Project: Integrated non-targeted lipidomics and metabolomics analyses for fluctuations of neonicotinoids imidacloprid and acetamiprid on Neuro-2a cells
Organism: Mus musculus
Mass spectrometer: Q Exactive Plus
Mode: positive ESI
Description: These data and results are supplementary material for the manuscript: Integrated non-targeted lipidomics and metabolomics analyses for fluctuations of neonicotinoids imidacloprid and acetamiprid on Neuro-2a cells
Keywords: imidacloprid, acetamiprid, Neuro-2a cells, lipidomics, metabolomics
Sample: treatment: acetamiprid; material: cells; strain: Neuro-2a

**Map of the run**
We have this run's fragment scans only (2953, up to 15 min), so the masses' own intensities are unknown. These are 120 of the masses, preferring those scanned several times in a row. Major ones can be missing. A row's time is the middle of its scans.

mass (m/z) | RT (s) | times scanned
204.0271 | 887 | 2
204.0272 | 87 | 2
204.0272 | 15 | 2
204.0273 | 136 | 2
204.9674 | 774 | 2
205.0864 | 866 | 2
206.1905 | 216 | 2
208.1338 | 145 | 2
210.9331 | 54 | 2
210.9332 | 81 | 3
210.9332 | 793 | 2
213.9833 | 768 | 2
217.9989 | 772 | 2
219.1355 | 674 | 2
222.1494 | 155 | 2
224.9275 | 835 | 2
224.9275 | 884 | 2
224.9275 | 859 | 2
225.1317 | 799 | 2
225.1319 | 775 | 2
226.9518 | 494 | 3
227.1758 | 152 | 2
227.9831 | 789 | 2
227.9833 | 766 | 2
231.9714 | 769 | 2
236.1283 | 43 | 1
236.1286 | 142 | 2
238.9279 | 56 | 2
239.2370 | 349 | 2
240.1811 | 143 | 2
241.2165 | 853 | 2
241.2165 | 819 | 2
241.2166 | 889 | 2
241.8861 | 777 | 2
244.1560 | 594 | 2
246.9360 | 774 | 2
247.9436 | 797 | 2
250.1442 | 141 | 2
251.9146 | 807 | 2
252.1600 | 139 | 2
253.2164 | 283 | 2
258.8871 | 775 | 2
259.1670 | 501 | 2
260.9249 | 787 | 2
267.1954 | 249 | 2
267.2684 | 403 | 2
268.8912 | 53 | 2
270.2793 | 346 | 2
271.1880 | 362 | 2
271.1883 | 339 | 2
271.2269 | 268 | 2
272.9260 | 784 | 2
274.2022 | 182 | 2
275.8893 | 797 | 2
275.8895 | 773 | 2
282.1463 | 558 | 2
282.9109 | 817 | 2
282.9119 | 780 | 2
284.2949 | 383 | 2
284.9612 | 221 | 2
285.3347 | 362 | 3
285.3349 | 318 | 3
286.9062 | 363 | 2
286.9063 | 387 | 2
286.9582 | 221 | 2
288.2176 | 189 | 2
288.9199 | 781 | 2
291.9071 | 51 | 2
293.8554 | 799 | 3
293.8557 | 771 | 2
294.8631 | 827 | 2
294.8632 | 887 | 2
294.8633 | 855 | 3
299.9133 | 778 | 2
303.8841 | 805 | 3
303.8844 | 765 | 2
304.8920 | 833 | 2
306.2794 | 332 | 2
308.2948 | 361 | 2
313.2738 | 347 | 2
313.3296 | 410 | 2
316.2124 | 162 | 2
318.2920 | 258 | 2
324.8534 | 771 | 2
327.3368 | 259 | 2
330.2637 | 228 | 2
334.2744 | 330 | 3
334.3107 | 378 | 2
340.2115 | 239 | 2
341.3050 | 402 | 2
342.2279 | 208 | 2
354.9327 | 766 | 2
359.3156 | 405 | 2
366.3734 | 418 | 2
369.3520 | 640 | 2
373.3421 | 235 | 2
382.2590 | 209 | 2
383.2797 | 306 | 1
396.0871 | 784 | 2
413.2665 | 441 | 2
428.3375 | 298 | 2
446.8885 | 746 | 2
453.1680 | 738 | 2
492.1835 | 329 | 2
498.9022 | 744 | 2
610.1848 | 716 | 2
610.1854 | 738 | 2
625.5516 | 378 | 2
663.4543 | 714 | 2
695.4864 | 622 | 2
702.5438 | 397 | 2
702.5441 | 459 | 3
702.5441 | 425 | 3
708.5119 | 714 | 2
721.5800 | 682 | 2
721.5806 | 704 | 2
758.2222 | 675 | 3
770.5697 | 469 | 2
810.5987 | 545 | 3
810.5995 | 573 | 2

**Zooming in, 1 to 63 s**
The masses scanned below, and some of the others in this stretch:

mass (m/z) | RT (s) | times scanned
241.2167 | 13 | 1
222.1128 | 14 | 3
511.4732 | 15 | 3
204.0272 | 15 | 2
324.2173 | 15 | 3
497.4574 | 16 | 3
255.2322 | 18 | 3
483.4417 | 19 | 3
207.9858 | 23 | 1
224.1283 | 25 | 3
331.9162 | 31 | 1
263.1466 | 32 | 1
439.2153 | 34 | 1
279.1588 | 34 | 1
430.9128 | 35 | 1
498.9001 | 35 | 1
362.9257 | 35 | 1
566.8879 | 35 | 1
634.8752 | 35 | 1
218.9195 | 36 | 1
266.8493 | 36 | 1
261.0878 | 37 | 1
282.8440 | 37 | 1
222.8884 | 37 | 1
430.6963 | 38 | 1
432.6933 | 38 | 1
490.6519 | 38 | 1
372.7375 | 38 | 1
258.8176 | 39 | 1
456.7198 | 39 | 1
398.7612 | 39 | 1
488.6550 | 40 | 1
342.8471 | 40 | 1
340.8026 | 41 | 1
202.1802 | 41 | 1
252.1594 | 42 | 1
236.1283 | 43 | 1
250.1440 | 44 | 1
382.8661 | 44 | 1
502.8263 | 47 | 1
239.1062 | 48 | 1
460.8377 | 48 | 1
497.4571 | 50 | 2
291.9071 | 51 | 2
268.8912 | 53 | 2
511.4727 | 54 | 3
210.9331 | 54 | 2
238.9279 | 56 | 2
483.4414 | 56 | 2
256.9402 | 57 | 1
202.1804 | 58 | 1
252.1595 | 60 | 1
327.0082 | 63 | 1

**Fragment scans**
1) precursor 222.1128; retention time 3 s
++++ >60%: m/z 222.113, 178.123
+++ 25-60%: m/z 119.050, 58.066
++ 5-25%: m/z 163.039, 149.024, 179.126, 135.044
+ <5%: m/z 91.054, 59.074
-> Fragments: 178.123 C11H16NO+, 119.050 C8H7O+, 58.066 C3H8N+. Ion formula C12H16NO3+; adduct and structure open.
Candidates for C12H16NO3 [M]+, with the chance of each:
- 0.09 C[N+](C)(C)CC(=O)c1ccc(C(=O)O)cc1 (in silico)
- 0.07 C[N+](C)(C)C(C(=O)O)C(=O)c1ccccc1 (in silico)
- 0.84 other

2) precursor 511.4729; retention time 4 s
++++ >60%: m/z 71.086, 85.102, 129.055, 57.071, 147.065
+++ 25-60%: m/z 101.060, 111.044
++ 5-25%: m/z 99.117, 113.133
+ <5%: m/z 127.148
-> Fragment formulas: 147.065 C6H11O4+, 129.055 C6H9O3+, 101.060 C5H9O2+, 85.102 C6H13+, 71.086 C5H11+, 57.071 C4H9+. Ion formula C32H63O4+; adduct and structure open. Likely class: Fatty Acyls.

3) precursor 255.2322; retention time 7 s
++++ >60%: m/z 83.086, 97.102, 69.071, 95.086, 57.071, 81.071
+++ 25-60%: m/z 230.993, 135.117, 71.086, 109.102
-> Fragment formulas: 97.102 C7H13+, 95.086 C7H11+, 83.086 C6H11+, 81.071 C6H9+, 69.071 C5H9+, 57.071 C4H9+. Ion formula C16H31O2+; adduct and structure open. Likely class: Fatty Acyls. Possibly formed in the source.

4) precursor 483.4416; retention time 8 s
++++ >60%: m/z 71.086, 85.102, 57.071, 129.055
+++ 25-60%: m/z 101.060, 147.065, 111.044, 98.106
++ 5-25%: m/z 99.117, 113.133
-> Fragments: 85.102 C6H13+, 71.086 C5H11+. C30H59O4+; most likely C30H58O4 as [M+H]+. No structure assigned. Likely class: Fatty Acyls.
Candidates for C30H58O4 [M+H]+, with the chance of each:
- 0.24 bis(10-methylundecyl) hexanedioate, CC(C)CCCCCCCCCOC(=O)CCCCC(=O)OCCCCCCCCCC(C)C
- 0.09 didodecyl hexanedioate, CCCCCCCCCCCCOC(=O)CCCCC(=O)OCCCCCCCCCCCC
- 0.05 bis(2-ethyldecyl) hexanedioate, CCCCCCCCC(CC)COC(=O)CCCCC(=O)OCC(CC)CCCCCCCC
- 0.04 bis(2-butyloctyl) hexanedioate, CCCCCCC(CCCC)COC(=O)CCCCC(=O)OCC(CCCC)CCCCCC
- 0.58 other

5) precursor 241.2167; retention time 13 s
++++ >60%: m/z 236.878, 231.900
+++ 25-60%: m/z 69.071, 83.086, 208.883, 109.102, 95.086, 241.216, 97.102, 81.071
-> Peaks explained: 83.086 C6H11+, 69.071 C5H9+. Ion formula C15H29O2+; adduct and structure open.

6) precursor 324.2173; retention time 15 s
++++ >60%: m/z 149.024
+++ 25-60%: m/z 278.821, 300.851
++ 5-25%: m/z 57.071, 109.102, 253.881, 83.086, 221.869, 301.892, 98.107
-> Assigned product ions: 149.024 C8H5O3+, 109.102 C8H13+, 83.086 C6H11+, 57.071 C4H9+. C18H30NO4+; most likely C18H26O4 as [M+NH4]+. No structure assigned. Likely class: Benzene and substituted derivatives.
Candidates for C18H26O4 [M+NH4]+, with the chance of each:
- 0.06 Decyl hydrogen phthalate, CCCCCCCCCCOC(=O)c1ccccc1C(=O)O
- 0.05 Dipentyl phthalate, CCCCCOC(=O)c1ccccc1C(=O)OCCCCC
- 0.03 Monoisodecyl phthalate, CC(C)CCCCCCCOC(=O)c1ccccc1C(=O)O
- 0.86 other

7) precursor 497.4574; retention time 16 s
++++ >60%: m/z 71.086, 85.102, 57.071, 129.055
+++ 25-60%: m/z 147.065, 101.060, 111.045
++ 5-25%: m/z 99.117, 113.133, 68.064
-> Fragments: 85.102 C6H13+, 71.086 C5H11+. Formula only (level 4): C31H60O4, [M+H]+.

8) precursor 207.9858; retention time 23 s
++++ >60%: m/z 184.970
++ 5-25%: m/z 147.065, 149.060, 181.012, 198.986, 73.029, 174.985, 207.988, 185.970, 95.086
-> No confident match or formula.

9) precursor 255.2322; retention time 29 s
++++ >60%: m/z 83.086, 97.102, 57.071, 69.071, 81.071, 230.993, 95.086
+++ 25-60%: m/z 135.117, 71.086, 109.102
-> Assigned product ions: 97.102 C7H13+, 83.086 C6H11+, 69.071 C5H9+, 57.071 C4H9+. Ion formula C16H31O2+; adduct and structure open. Likely class: Fatty Acyls. Possibly formed in the source.

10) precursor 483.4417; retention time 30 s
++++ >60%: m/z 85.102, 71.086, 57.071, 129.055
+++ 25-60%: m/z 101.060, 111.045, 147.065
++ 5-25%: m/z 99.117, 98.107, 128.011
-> Fragments: 129.055 C6H9O3+, 85.102 C6H13+, 71.086 C5H11+, 57.071 C4H9+. Ion formula C30H59O4+; adduct and structure open. Likely class: Fatty Acyls.

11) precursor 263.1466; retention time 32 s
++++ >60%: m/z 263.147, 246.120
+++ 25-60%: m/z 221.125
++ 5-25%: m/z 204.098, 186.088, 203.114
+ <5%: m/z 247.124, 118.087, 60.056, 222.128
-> Precursor loses NH3 to 246.120. Assigned product ions: 246.120 C8H16N5O4+, 221.125 C7H17N4O4+. [M+H]+ of C8H18N6O4; best candidate, uncertain: Streptidine, NC(N)=NC1C(O)C(O)C(O)C(N=C(N)N)C1O. Likely class: Organooxygen compounds.
Candidates for C8H18N6O4 [M+H]+, with the chance of each:
- 0.53 Streptidine, NC(N)=NC1C(O)C(O)C(O)C(N=C(N)N)C1O
- 0.05 NN=CNC1C(O)C(O)C(O)C(N=C(N)N)C1O
- 0.42 other

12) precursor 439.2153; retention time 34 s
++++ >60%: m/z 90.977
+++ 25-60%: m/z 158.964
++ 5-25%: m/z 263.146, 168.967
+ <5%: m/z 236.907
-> Ion formula C15H31N6O9+; adduct and structure open. This scan alone may not settle the call. Much of the strong signal is not assigned to this ion.

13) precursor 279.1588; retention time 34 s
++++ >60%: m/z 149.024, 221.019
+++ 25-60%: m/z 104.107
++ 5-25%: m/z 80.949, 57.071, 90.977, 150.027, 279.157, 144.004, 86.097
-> Best ion formula, uncertain: C16H23O4+. This scan alone may not settle the call. Much of the strong signal is not assigned to this ion.

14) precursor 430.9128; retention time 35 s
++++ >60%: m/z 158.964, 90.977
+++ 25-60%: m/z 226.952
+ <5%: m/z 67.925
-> Reads as salt cluster ion.

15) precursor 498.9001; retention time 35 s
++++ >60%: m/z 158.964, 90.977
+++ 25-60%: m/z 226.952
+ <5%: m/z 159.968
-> Reads as salt cluster ion.

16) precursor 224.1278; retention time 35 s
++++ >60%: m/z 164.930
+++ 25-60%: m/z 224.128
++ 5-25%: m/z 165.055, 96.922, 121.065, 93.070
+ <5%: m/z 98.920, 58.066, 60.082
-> Precursor loses C3H9N to 165.055. Ion formula C12H18NO3+; adduct and structure open. This scan alone may not settle the call. Much of the strong signal is not assigned to this ion.

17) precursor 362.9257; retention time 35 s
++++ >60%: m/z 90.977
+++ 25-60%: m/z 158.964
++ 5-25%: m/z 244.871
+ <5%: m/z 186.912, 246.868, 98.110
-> Reads as salt cluster ion.

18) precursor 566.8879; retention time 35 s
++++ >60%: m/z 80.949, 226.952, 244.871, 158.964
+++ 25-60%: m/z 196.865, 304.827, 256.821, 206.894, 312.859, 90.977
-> Reads as salt cluster ion.

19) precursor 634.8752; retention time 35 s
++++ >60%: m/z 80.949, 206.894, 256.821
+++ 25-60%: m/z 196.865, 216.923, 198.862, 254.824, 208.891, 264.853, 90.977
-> Reads as salt cluster ion.

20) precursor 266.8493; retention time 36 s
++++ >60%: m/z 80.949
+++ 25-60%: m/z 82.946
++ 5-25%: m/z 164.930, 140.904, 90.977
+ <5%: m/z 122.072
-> Reads as inorganic or metal-containing ion.

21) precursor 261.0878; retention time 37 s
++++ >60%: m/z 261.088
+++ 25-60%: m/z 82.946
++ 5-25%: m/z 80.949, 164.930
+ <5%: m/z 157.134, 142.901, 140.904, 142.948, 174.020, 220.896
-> Ion formula C8H18N2NaO4S+; adduct and structure open. Another ion of the same compound would help confirm this.

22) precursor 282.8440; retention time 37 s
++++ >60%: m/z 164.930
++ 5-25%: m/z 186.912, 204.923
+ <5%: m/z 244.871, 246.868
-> Reads as inorganic or metal-containing ion.

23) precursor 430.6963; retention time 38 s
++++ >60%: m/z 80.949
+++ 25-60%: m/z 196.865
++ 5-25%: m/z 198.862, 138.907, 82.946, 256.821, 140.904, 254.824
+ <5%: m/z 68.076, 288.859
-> Reads as inorganic or metal-containing ion.

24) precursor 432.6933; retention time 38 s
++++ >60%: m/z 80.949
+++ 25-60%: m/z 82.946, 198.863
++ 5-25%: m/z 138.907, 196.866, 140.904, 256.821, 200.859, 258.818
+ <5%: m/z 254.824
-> Reads as inorganic or metal-containing ion.

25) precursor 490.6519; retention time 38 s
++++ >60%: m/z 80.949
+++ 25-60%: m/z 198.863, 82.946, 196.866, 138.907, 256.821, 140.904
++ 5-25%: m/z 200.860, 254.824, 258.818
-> Reads as inorganic or metal-containing ion.

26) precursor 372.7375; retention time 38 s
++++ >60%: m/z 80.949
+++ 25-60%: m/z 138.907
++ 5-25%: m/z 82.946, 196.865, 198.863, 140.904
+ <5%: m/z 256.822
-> Reads as inorganic or metal-containing ion.

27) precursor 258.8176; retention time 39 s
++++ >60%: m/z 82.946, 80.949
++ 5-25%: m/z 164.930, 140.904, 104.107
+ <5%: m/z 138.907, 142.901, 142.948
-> Reads as inorganic or metal-containing ion.

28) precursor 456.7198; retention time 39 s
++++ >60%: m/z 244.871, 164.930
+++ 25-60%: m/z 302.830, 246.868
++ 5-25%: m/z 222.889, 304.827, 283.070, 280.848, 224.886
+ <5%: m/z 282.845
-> Reads as inorganic or metal-containing ion.

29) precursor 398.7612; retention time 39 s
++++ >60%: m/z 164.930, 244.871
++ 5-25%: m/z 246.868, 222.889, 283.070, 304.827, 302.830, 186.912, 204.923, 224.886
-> Reads as inorganic or metal-containing ion.

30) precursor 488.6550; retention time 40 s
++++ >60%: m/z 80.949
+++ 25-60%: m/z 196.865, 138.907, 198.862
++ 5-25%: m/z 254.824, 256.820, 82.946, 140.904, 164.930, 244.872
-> Reads as inorganic or metal-containing ion.

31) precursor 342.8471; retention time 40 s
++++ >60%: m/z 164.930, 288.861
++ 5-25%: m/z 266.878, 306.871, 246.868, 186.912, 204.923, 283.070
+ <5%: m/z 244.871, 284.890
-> Reads as inorganic or metal-containing ion.

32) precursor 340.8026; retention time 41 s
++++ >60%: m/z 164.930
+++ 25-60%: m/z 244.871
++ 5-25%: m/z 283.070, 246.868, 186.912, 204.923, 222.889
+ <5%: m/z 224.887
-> Reads as inorganic or metal-containing ion.

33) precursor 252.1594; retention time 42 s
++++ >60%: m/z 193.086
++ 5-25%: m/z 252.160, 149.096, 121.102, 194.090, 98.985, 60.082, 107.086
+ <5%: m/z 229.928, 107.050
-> Fragment formulas: 193.086 C11H13O3+, 149.096 C10H13O+, 121.102 C9H13+, 107.086 C8H11+, 107.050 C7H7O+, 60.082 C3H10N+. Ion formula C14H22NO3+; adduct and structure open.

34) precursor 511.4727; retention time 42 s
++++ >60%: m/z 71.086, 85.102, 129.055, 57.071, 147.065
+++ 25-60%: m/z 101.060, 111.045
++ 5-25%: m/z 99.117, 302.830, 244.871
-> Assigned product ions: 147.065 C6H11O4+, 129.055 C6H9O3+, 101.060 C5H9O2+, 85.102 C6H13+, 71.086 C5H11+, 57.071 C4H9+. Ion formula C32H63O4+; adduct and structure open.

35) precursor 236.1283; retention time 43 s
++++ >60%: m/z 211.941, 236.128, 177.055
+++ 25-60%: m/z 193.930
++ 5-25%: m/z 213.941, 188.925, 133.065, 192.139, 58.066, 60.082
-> Precursor loses CO2 to 192.139, C3H9N to 177.055. Best ion formula, uncertain: C13H18NO3+. The call may need more than this one scan.

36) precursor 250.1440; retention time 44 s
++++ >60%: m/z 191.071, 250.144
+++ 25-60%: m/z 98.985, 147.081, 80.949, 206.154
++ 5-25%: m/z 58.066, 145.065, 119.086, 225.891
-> Precursor loses CO2 to 206.154, C3H9N to 191.071. By mass alone: 119.086 C9H11+, 58.066 C3H8N+.

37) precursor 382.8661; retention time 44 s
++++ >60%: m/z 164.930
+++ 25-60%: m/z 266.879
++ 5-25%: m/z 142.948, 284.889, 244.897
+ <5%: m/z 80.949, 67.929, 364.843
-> Reads as inorganic or metal-containing ion.

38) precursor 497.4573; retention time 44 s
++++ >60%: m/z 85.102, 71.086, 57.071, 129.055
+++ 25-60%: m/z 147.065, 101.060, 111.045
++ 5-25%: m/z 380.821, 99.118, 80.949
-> Assigned product ions: 129.055 C6H9O3+, 85.102 C6H13+, 71.086 C5H11+, 57.071 C4H9+. C31H61O4+ fits the precursor's mass; [M+H]+ of C31H60O4. Structure not assigned.

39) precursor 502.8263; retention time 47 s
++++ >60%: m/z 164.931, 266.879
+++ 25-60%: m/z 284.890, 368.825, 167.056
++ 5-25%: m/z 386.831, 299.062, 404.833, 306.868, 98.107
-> Reads as inorganic or metal-containing ion.

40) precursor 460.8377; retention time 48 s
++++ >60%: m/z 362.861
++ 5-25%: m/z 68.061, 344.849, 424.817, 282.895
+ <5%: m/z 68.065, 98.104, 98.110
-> Reads as inorganic or metal-containing ion.

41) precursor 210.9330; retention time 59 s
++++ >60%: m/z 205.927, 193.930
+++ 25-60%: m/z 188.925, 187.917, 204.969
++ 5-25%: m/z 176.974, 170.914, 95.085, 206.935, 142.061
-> Reads as inorganic or metal-containing ion.

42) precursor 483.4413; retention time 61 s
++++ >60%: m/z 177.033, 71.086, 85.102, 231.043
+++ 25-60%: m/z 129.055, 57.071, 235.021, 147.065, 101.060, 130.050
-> Peaks explained: 147.065 C6H11O4+, 129.055 C6H9O3+, 101.060 C5H9O2+, 85.102 C6H13+, 71.086 C5H11+, 57.071 C4H9+. C30H59O4+; most likely C30H58O4 as [M+H]+. No structure assigned. Likely class: Fatty Acyls.

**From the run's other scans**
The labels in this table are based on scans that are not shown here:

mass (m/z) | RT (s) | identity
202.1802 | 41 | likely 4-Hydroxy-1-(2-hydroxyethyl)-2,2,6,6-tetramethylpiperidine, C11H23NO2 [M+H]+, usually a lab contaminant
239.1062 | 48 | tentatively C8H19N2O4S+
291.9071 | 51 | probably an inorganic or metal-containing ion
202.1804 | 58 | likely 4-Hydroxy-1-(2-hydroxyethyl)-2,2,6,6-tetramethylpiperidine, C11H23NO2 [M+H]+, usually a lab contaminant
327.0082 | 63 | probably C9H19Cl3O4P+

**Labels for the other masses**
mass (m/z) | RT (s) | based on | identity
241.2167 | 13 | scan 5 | C15H29O2+
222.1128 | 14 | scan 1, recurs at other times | C12H16NO3+ (perhaps background, or a peak's tail)
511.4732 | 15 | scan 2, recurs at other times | C32H63O4+ (perhaps background, or a peak's tail)
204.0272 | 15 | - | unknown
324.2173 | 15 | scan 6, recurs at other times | probably C18H26O4 [M+NH4]+ (perhaps background, or a peak's tail)
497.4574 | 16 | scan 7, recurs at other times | probably C31H60O4 [M+H]+ (perhaps background, or a peak's tail)
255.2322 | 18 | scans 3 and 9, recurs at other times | C16H31O2+ (perhaps background, or a peak's tail)
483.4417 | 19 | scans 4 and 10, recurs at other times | probably C30H58O4 [M+H]+ (perhaps background, or a peak's tail)
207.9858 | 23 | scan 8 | unknown
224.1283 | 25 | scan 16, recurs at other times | probably C12H18NO3+ (the spectrum may be mixed) (perhaps background, or a peak's tail)
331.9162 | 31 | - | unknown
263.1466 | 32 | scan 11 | tentatively Streptidine, C8H18N6O4 [M+H]+
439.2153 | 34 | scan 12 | probably C15H31N6O9+ (the spectrum may be mixed)
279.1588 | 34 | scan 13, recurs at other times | tentatively C16H23O4+ (the spectrum may be mixed) (perhaps background, or a peak's tail)
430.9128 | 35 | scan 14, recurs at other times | probably a salt cluster ion (perhaps background, or a peak's tail)
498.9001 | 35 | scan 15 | probably a salt cluster ion
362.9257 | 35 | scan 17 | probably a salt cluster ion
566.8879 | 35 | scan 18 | probably a salt cluster ion
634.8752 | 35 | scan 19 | probably a salt cluster ion
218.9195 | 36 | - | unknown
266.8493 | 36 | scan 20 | probably an inorganic or metal-containing ion
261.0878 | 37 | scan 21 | probably C8H18N2NaO4S+
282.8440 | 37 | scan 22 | probably an inorganic or metal-containing ion
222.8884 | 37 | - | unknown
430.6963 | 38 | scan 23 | probably an inorganic or metal-containing ion
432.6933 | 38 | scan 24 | probably an inorganic or metal-containing ion
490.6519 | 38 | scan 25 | probably an inorganic or metal-containing ion
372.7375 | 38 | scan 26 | probably an inorganic or metal-containing ion
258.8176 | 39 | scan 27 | probably an inorganic or metal-containing ion
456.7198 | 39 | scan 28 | probably an inorganic or metal-containing ion
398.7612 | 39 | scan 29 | probably an inorganic or metal-containing ion
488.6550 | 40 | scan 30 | probably an inorganic or metal-containing ion
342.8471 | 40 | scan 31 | probably an inorganic or metal-containing ion
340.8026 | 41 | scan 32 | probably an inorganic or metal-containing ion
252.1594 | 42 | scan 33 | C14H22NO3+
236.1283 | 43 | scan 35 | tentatively C13H18NO3+
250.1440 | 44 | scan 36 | unknown
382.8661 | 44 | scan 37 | probably an inorganic or metal-containing ion
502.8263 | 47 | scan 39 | probably an inorganic or metal-containing ion
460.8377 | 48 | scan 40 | probably an inorganic or metal-containing ion
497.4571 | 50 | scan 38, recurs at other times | probably C31H60O4 [M+H]+ (perhaps background, or a peak's tail)
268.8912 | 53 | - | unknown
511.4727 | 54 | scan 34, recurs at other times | C32H63O4+ (perhaps background, or a peak's tail)
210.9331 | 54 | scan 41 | probably an inorganic or metal-containing ion
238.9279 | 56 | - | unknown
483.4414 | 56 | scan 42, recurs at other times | probably C30H58O4 [M+H]+ (perhaps background, or a peak's tail)
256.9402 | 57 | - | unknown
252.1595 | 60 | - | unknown